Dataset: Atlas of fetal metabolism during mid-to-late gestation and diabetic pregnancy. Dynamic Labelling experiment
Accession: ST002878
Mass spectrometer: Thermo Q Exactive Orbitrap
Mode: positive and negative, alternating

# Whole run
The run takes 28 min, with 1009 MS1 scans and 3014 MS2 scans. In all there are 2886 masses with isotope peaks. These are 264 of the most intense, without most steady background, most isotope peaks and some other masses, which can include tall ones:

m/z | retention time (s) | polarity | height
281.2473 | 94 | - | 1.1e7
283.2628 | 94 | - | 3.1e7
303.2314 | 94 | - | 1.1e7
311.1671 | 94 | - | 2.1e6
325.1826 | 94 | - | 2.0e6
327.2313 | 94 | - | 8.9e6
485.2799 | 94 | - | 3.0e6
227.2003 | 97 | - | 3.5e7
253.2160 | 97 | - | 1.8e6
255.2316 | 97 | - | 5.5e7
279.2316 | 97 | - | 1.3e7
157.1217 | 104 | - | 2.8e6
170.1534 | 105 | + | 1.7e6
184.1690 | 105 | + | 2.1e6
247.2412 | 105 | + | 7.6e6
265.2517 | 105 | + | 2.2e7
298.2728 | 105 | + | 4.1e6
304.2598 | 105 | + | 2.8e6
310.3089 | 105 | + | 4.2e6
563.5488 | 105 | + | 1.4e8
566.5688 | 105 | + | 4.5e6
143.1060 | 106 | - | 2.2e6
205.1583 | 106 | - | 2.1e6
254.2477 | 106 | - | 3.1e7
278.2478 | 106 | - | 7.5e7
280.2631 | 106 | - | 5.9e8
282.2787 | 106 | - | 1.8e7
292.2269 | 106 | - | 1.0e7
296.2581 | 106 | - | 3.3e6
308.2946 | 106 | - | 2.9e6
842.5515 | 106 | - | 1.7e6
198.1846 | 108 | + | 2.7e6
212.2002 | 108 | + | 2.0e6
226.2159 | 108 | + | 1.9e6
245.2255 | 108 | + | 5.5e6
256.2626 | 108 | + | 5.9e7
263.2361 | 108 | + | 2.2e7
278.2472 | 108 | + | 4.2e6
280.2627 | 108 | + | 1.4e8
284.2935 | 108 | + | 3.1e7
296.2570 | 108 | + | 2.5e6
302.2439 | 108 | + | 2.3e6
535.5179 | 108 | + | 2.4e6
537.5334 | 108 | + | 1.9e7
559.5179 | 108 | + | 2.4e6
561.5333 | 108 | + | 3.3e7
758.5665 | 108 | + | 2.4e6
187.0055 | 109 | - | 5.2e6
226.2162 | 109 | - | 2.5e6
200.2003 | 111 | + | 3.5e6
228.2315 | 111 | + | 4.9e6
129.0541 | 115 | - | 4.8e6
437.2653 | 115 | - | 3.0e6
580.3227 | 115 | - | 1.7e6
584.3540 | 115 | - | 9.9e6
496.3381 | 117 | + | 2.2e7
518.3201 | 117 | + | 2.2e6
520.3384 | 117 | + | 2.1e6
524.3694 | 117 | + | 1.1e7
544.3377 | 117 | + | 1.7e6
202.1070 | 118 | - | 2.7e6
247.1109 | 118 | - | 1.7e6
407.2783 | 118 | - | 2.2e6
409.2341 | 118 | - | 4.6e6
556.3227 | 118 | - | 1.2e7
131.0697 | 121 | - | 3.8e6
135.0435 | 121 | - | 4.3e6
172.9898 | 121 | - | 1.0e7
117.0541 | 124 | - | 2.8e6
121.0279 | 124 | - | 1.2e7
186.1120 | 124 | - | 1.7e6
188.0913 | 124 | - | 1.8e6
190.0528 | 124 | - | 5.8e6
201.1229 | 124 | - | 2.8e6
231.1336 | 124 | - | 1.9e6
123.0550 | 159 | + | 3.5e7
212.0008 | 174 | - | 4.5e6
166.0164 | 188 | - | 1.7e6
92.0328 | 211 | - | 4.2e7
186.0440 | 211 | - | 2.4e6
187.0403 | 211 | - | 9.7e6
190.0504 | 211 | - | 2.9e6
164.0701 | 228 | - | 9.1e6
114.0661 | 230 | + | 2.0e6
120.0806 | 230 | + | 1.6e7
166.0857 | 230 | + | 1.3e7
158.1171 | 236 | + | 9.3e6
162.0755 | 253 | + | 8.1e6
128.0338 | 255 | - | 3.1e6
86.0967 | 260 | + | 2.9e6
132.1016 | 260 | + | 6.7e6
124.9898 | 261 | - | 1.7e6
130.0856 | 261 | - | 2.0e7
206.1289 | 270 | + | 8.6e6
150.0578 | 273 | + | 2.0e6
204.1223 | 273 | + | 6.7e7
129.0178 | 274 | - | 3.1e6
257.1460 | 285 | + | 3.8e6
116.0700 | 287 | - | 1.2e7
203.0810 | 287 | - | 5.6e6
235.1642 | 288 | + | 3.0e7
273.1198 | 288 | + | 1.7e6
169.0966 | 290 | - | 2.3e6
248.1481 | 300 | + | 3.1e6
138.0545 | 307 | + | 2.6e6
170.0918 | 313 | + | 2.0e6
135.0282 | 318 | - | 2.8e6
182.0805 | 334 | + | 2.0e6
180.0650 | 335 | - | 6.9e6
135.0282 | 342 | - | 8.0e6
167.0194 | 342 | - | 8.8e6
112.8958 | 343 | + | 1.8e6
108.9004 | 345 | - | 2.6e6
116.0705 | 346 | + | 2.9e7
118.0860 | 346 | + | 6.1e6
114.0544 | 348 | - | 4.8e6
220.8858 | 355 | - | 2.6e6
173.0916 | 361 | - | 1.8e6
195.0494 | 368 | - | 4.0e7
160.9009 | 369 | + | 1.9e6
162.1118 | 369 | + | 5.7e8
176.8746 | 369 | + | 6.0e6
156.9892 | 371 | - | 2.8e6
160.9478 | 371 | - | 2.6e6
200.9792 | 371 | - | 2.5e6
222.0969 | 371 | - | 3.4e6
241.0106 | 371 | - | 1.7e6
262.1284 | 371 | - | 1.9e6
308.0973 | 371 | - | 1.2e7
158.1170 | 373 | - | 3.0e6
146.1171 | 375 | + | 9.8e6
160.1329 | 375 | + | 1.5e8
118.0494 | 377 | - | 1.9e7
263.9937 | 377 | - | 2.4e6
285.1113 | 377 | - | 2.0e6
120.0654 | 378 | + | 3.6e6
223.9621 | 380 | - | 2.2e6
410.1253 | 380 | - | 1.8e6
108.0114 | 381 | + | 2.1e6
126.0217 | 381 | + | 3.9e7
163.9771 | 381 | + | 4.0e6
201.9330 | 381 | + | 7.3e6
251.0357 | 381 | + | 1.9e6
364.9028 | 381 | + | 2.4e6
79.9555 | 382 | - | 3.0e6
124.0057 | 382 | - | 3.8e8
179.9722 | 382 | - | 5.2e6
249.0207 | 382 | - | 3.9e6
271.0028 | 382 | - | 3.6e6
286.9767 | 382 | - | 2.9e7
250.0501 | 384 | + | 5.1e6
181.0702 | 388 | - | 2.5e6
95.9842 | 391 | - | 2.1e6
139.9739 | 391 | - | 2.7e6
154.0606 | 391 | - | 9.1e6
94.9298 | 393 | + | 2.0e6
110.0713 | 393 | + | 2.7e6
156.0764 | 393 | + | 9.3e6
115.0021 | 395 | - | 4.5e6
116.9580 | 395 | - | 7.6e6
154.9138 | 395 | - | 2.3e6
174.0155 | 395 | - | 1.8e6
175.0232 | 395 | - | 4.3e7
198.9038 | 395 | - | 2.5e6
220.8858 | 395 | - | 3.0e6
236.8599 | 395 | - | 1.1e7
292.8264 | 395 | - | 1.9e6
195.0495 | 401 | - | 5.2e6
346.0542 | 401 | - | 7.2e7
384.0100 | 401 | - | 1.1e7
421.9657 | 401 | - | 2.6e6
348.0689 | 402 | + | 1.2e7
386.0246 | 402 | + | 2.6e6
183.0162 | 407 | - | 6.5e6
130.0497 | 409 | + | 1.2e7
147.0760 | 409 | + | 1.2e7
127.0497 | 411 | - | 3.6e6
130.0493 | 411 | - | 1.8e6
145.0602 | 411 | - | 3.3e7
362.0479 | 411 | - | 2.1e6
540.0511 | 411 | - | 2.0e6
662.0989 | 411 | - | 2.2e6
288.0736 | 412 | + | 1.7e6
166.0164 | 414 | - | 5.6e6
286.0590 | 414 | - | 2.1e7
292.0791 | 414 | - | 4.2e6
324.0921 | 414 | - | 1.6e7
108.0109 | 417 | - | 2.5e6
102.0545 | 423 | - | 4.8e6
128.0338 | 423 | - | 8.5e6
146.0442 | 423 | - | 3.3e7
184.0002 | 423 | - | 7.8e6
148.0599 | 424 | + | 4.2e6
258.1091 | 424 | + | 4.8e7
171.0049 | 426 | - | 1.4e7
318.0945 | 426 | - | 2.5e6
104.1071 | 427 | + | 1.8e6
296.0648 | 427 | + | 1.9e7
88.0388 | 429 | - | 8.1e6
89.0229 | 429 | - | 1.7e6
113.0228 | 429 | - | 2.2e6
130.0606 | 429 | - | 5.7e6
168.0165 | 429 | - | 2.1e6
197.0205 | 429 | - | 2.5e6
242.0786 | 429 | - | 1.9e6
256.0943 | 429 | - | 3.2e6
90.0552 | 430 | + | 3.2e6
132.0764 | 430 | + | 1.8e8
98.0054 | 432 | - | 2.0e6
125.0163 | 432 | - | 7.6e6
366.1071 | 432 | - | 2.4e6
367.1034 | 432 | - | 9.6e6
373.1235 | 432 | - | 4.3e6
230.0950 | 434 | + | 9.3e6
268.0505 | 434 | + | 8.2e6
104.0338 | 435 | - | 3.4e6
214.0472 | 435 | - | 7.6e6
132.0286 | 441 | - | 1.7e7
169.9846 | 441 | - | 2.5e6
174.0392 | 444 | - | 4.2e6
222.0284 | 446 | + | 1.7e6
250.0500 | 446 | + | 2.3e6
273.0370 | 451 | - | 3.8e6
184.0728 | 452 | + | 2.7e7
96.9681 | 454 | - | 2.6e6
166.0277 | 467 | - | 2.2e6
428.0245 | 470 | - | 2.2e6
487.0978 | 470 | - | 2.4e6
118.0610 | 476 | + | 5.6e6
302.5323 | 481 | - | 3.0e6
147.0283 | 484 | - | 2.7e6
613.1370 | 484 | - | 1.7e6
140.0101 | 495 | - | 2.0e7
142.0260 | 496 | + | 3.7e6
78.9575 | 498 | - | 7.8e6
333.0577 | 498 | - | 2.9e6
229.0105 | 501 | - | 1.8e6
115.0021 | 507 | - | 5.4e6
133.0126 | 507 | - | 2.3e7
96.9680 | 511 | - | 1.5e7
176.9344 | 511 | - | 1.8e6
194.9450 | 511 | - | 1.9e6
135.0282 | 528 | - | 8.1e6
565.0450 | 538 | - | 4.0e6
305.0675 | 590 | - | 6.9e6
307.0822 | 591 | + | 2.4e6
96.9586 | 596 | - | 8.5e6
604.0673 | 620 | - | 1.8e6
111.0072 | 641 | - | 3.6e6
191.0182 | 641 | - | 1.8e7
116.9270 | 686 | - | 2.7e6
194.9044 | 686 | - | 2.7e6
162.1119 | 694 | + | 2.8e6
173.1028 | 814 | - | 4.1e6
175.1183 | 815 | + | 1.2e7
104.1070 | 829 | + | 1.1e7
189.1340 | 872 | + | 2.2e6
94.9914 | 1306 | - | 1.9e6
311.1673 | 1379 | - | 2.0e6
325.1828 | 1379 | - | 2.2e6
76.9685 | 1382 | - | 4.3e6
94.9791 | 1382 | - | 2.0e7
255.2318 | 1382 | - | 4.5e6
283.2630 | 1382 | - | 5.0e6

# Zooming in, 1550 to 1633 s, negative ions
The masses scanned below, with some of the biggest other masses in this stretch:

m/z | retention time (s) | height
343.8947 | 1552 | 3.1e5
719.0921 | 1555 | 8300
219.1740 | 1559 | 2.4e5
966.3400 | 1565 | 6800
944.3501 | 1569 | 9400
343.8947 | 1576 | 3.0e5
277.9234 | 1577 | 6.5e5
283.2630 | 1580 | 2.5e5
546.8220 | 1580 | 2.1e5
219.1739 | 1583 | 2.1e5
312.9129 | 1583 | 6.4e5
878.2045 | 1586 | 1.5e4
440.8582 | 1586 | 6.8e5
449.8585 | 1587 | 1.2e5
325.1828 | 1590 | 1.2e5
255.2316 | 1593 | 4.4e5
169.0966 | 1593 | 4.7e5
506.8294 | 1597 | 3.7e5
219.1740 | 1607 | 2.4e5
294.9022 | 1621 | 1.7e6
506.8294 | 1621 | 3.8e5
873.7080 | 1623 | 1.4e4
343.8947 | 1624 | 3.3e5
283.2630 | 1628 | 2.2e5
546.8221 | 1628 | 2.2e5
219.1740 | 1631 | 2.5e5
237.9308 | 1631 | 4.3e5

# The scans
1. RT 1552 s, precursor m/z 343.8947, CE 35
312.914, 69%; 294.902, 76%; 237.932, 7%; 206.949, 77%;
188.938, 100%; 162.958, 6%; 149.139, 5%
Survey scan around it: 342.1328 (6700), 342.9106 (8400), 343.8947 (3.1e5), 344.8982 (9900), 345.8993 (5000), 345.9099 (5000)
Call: Reads as inorganic or metal-containing ion.

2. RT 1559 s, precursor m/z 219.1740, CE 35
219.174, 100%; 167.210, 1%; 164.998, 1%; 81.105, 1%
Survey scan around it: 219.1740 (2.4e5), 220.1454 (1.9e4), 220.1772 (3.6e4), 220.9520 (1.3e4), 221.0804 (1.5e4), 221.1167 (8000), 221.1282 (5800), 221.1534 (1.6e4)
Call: Ion formula probably C15H23O-.

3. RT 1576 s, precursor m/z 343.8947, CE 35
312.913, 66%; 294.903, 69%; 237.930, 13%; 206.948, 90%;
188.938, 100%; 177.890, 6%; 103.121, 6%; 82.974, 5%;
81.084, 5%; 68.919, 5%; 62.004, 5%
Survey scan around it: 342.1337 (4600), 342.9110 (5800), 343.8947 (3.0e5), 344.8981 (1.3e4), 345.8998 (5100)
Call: Reads as inorganic or metal-containing ion.

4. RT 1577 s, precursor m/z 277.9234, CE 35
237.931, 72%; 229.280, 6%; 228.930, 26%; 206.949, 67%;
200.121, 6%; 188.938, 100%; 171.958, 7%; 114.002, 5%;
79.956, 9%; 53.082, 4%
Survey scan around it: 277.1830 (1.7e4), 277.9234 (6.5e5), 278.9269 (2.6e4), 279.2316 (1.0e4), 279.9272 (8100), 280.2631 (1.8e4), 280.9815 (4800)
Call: Reads as inorganic or metal-containing ion.

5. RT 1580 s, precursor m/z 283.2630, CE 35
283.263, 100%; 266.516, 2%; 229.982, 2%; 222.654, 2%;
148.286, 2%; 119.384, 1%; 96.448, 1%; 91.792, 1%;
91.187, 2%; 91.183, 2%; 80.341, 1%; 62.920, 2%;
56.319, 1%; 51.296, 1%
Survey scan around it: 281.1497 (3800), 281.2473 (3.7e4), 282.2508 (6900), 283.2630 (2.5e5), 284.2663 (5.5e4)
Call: The ion is C18H35O2-. A better scan would help confirm this.

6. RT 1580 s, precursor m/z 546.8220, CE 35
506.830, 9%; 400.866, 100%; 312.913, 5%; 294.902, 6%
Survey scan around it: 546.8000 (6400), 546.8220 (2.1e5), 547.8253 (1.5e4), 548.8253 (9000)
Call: Reads as inorganic or metal-containing ion.

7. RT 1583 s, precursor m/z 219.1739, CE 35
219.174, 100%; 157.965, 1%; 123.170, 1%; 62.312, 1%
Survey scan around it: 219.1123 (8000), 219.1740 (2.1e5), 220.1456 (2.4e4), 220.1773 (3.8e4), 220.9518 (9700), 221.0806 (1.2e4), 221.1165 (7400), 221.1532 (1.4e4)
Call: Ion formula probably C15H23O-. A better scan would help confirm this.

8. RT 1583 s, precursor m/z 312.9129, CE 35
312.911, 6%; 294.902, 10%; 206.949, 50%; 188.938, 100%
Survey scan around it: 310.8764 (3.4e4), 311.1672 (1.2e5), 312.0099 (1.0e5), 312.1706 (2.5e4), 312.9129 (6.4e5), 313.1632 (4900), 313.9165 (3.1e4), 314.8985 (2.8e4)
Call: Reads as inorganic or metal-containing ion.

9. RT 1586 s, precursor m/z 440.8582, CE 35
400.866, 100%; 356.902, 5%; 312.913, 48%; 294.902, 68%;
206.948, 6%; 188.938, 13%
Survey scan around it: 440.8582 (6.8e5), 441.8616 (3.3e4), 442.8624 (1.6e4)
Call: Reads as inorganic or metal-containing ion.

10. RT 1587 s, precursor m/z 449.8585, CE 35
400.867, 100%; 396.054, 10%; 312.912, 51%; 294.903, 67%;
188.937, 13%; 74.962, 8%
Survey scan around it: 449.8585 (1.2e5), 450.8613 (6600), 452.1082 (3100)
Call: Reads as inorganic or metal-containing ion.

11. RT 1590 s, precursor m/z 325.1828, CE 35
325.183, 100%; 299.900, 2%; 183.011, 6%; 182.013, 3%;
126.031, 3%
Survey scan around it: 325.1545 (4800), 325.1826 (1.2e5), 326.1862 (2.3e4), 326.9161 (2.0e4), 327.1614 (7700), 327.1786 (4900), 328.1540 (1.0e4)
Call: Ion formula probably C18H29O3S-. A better scan would help confirm this.

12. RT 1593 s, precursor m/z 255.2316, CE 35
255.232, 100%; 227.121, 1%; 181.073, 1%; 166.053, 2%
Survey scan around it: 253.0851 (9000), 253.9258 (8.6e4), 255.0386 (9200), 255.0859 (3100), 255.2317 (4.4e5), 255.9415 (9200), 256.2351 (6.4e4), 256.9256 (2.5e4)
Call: Ion formula probably C16H31O2-.

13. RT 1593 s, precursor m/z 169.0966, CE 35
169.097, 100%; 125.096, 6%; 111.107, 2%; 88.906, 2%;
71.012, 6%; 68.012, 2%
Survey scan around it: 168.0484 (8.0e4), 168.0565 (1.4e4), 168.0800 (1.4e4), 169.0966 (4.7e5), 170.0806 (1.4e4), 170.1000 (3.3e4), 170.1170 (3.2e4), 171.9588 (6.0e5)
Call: The ion is C8H13N2O2-. A better scan would help confirm this.

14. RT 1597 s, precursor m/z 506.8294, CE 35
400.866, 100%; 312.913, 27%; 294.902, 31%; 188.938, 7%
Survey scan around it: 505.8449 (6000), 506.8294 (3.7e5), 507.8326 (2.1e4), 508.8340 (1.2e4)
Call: Reads as inorganic or metal-containing ion.

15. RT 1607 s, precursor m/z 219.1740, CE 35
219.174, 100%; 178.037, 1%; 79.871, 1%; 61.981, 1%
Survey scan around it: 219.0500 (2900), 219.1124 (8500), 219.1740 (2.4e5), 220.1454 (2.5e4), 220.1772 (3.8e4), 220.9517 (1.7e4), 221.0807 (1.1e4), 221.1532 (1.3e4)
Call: Ion formula probably C15H23O-.

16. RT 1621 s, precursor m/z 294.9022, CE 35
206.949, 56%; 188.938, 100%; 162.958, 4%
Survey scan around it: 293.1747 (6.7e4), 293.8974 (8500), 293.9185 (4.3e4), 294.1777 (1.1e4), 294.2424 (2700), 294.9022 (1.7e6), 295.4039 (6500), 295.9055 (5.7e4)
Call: Reads as inorganic or metal-containing ion.

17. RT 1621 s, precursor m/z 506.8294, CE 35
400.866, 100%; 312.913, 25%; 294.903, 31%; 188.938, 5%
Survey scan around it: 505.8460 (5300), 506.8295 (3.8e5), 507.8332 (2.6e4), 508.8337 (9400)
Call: Reads as inorganic or metal-containing ion.

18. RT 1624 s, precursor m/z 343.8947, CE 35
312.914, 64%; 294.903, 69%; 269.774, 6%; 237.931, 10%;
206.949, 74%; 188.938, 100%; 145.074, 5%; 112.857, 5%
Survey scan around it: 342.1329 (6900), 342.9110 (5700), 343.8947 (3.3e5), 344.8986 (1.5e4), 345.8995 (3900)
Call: Reads as inorganic or metal-containing ion.

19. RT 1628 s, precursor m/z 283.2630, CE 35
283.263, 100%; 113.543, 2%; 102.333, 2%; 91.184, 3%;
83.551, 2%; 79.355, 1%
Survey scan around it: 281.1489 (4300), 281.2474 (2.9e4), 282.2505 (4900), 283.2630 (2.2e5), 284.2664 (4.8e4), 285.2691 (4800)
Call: The ion is C18H35O2-. A better scan would help confirm this.

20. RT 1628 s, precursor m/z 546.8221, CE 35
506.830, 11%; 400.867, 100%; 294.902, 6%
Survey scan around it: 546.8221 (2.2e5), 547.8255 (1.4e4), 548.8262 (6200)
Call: Reads as inorganic or metal-containing ion.

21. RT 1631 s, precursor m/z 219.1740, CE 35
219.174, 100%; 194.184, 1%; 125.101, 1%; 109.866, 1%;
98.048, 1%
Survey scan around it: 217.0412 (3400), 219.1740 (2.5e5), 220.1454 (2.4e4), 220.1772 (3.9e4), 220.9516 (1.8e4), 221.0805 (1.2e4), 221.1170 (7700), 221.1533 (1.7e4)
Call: Ion formula probably C15H23O-. A better scan would help confirm this.

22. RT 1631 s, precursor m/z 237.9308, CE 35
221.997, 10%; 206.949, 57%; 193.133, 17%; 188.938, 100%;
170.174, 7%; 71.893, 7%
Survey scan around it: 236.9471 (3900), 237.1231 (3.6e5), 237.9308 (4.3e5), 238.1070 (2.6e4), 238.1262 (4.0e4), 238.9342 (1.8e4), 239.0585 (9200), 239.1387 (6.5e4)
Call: Reads as inorganic or metal-containing ion.

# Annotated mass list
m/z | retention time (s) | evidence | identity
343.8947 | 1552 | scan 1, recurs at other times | probably an inorganic or metal-containing ion (perhaps background, or a peak's tail)
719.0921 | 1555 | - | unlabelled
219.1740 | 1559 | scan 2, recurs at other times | tentatively C15H23O- (perhaps background, or a peak's tail)
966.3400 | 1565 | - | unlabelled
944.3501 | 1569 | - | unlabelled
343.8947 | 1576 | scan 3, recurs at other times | probably an inorganic or metal-containing ion (perhaps background, or a peak's tail)
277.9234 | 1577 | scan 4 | probably an inorganic or metal-containing ion
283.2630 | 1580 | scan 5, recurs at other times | probably C18H35O2- (perhaps background, or a peak's tail)
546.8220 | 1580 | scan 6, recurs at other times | probably an inorganic or metal-containing ion (perhaps background, or a peak's tail)
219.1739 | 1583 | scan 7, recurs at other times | tentatively C15H23O- (perhaps background, or a peak's tail)
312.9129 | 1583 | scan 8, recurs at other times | probably an inorganic or metal-containing ion (perhaps background, or a peak's tail)
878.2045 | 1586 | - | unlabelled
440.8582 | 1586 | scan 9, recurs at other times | probably an inorganic or metal-containing ion (perhaps background, or a peak's tail)
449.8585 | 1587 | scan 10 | probably an inorganic or metal-containing ion
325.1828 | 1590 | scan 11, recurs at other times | tentatively C18H29O3S- (perhaps background, or a peak's tail)
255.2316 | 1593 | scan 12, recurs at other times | tentatively C16H31O2- (perhaps background, or a peak's tail)
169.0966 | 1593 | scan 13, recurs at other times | probably C8H13N2O2- (perhaps background, or a peak's tail)
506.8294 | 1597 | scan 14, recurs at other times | probably an inorganic or metal-containing ion (perhaps background, or a peak's tail)
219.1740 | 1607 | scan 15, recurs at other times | tentatively C15H23O- (perhaps background, or a peak's tail)
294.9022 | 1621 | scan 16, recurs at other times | probably an inorganic or metal-containing ion (perhaps background, or a peak's tail)
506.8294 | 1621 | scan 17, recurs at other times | probably an inorganic or metal-containing ion (perhaps background, or a peak's tail)
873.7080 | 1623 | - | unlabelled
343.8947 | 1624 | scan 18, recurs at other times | probably an inorganic or metal-containing ion (perhaps background, or a peak's tail)
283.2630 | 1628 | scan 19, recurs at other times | probably C18H35O2- (perhaps background, or a peak's tail)
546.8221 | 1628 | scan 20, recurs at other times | probably an inorganic or metal-containing ion (perhaps background, or a peak's tail)
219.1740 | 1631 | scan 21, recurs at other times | tentatively C15H23O- (perhaps background, or a peak's tail)
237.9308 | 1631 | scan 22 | probably an inorganic or metal-containing ion